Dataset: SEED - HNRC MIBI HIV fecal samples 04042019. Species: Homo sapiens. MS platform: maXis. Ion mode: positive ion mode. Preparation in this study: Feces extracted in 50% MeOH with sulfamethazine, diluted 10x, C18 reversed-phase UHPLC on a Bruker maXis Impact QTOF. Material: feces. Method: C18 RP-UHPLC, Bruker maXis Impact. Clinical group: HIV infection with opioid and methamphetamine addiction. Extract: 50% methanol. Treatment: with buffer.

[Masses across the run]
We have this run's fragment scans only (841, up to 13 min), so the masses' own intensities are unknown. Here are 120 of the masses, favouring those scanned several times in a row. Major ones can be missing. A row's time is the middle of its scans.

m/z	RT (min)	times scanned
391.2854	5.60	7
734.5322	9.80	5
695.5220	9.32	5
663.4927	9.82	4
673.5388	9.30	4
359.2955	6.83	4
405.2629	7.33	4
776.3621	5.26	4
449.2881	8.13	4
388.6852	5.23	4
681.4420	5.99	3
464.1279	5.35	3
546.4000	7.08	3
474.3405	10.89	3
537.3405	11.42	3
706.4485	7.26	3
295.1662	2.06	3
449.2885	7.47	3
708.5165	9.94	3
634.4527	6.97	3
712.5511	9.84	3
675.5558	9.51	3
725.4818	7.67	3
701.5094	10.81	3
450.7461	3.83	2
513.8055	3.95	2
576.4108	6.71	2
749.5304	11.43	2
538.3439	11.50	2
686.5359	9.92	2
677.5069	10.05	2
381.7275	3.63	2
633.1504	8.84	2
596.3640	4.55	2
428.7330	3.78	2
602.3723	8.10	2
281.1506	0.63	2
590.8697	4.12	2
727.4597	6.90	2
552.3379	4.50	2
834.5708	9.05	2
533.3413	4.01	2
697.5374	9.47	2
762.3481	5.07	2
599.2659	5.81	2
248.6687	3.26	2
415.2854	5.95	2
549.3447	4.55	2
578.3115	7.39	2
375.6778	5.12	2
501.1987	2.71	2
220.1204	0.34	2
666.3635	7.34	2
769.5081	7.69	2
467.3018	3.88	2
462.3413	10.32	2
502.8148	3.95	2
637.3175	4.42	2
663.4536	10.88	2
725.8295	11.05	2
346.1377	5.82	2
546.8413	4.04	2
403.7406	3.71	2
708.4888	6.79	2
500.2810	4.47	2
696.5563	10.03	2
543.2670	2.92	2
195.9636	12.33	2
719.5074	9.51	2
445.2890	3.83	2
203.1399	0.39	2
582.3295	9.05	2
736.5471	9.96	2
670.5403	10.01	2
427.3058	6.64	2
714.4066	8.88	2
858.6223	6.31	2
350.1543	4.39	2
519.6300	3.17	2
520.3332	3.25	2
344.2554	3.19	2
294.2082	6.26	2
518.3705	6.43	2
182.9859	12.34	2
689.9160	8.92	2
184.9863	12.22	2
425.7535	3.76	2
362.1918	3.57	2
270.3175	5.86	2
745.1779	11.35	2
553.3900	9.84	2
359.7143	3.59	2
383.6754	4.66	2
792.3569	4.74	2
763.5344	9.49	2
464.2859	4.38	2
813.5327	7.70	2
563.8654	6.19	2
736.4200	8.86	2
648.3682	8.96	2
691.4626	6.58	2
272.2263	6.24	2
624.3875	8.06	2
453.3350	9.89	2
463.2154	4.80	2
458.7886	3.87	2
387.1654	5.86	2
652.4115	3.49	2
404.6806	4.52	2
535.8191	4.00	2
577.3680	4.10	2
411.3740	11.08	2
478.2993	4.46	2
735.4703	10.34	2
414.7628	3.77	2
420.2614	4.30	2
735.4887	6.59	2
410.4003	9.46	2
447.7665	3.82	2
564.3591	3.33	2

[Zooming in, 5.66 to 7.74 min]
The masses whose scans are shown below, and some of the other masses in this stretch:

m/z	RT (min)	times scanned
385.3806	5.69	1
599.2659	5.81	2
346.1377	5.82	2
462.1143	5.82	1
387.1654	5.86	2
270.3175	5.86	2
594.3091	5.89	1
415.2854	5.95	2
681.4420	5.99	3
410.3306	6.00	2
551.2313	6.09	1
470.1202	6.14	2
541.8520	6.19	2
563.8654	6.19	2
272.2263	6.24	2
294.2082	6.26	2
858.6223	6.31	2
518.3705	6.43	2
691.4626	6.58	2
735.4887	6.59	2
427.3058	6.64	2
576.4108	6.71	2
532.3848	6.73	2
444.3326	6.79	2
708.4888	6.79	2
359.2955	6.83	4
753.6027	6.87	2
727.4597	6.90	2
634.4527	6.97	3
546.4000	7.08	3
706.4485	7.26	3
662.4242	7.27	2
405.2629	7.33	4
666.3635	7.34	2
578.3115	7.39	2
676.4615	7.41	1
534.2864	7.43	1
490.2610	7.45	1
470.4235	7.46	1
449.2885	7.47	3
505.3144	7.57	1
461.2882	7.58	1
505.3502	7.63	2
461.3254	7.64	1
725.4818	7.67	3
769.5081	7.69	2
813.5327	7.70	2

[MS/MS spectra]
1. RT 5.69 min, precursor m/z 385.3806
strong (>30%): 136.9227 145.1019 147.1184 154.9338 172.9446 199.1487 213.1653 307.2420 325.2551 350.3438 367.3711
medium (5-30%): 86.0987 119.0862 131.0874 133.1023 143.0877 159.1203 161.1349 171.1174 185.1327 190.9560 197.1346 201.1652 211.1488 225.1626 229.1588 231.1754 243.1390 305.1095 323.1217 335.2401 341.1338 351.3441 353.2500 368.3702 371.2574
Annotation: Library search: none. No formula scored well. Neutral losses: H2O to 367.3711, H2O + NH3 to 350.3438. Low-mass fragments fit 161.1349 C12H17+, 147.1184 C11H15+, 145.1019 C11H13+, 133.1023 C10H13+, 119.0862 C9H11+.

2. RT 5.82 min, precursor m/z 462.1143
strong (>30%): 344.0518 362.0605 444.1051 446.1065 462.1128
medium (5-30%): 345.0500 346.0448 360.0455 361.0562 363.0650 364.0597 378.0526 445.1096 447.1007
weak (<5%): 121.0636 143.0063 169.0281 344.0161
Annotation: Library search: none. Ranked ion formulas (unconfirmed): C18H19F3N3O8+ 0.21. Neutral losses: H2O to 444.1051.

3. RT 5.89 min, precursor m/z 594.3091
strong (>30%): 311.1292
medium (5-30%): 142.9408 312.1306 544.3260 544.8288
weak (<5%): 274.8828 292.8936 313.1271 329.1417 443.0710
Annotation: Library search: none. Ranked ion formulas (unconfirmed): C29H49NNaO8S+ 0.14.

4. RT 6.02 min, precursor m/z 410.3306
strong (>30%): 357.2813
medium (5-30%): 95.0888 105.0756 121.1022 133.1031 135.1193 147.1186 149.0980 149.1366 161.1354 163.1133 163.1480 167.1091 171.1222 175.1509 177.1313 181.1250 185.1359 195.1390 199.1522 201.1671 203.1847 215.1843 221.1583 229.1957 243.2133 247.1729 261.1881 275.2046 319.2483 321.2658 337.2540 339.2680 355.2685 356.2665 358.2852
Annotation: Composition C24H44NO4+; not identified further. A better scan would help confirm this.

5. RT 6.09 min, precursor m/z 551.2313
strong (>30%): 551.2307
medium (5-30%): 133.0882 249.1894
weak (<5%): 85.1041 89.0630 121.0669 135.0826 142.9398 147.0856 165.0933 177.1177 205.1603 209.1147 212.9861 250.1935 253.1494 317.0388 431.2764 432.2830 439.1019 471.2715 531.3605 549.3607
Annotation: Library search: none. No formula scored well. Low-mass fragments fit 165.0933 C10H13O2+, 135.0826 C9H11O+.

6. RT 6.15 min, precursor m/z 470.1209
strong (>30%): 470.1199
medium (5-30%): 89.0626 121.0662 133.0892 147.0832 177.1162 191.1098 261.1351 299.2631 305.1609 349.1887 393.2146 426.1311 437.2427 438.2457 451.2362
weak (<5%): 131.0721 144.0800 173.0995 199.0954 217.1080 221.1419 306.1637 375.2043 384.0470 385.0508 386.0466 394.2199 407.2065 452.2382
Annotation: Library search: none. No formula scored well. Neutral losses: CO2 to 426.1311. Low-mass fragments fit 131.0721 C6H11O3+, 121.0662 C8H9O+.

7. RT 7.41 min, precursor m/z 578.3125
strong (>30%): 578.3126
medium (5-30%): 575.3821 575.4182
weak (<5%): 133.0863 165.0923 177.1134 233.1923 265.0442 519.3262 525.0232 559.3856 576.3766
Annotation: Ion formula probably C29H49NNaO7S+. Another ion of the same compound would help confirm this.

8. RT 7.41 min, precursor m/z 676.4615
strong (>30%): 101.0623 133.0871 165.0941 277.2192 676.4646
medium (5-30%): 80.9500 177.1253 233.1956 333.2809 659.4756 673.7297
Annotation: Composition C35H66NO11+; not identified further. A better scan would help confirm this. Some main peaks are unassigned, so the spectrum may be mixed.

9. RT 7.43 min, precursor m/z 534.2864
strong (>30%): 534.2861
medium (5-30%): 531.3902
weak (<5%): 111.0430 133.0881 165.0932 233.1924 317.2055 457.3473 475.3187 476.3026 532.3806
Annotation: Ion formula probably C27H45NNaO6S+. A better scan would help confirm this.

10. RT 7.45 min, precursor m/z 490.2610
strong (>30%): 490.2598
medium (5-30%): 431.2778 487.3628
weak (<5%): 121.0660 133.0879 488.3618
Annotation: Ion formula probably C25H41NNaO5S+. Another ion of the same compound would help confirm this.

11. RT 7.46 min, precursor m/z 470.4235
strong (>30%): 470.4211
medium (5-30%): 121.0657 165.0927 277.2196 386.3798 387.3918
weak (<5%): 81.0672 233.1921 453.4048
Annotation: Ion formula probably C28H56NO4+. A better scan would help confirm this.

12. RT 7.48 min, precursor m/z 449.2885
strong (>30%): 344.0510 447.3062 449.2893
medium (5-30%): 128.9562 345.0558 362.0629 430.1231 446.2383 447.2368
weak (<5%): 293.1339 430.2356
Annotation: Composition C24H42NaO6+; not identified further. Another ion of the same compound would help confirm this. Some main peaks are unassigned, so the spectrum may be mixed.

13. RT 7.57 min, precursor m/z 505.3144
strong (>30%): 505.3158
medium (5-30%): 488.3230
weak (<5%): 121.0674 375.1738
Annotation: Ion formula probably C27H46NaO7+. Another ion of the same compound would help confirm this.

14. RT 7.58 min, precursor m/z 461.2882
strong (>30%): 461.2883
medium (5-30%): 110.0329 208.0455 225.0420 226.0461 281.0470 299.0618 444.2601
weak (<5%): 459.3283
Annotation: Reads as siloxane background ion. A better scan would help confirm this.

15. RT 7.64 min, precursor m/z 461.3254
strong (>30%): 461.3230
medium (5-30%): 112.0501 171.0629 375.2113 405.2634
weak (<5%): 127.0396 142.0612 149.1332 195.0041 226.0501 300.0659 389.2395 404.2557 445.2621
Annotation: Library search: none. No formula scored well. Neutral losses: C4H8 to 405.2634. Low-mass fragments fit 149.1332 C11H17+, 142.0612 C5H8N3O2+.

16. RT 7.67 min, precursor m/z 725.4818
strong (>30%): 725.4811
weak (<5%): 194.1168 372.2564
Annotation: Likely formula C38H70O11 ([M+Na]+, ion C38H70NaO11+). Another ion of the same compound would help confirm this.

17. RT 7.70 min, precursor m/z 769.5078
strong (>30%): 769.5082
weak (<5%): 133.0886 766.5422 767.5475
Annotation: Ion formula probably C40H74NaO12+. Another ion of the same compound would help confirm this.

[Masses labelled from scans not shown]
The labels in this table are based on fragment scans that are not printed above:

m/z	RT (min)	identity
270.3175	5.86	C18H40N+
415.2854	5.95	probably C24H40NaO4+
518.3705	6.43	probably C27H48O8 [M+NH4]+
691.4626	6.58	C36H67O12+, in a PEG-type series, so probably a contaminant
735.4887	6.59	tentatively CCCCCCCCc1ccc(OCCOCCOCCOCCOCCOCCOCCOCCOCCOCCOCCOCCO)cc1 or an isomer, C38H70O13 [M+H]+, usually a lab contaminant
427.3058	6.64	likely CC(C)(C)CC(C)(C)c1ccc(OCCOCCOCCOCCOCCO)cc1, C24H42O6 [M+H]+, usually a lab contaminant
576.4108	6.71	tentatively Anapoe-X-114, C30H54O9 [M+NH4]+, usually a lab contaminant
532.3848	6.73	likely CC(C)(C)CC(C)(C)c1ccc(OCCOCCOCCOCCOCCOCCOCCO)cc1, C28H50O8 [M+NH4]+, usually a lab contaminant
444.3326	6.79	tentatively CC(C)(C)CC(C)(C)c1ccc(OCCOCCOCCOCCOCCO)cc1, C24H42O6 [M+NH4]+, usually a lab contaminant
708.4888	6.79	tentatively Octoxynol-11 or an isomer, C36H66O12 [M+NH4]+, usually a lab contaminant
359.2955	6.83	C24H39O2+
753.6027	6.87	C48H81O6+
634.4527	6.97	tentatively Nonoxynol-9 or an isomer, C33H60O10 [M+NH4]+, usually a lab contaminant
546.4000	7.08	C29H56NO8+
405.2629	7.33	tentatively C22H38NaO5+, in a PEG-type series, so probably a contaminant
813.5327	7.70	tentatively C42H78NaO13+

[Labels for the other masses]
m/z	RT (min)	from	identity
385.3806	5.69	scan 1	unknown
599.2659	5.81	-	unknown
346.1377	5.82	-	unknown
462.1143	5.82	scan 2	unknown
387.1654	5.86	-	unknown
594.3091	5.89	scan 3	unknown
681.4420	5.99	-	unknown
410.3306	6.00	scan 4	probably C24H44NO4+
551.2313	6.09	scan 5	unknown
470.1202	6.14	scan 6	unknown
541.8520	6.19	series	likely a PEG-type polymer or detergent, in a series 44.026 Da apart in neutral mass
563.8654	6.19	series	likely a PEG-type polymer or detergent, in a series 44.026 Da apart in neutral mass
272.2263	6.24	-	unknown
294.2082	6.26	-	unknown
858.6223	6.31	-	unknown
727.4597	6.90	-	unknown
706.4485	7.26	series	likely a PEG-type polymer or detergent, in a series 44.026 Da apart in neutral mass
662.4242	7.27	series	likely a PEG-type polymer or detergent, in a series 44.026 Da apart in neutral mass
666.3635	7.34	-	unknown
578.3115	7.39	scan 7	tentatively C29H49NNaO7S+
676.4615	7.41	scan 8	probably C35H66NO11+ (the spectrum may be mixed)
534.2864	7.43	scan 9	tentatively C27H45NNaO6S+
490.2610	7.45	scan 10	tentatively C25H41NNaO5S+
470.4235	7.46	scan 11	tentatively C28H56NO4+
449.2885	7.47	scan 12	probably C24H42NaO6+ (the spectrum may be mixed), in a PEG-type series, so probably a contaminant
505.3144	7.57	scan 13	tentatively C27H46NaO7+
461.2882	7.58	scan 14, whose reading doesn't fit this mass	unknown
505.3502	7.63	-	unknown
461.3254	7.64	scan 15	unknown
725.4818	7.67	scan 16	probably C38H70O11 [M+Na]+
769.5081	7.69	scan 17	tentatively C40H74NaO12+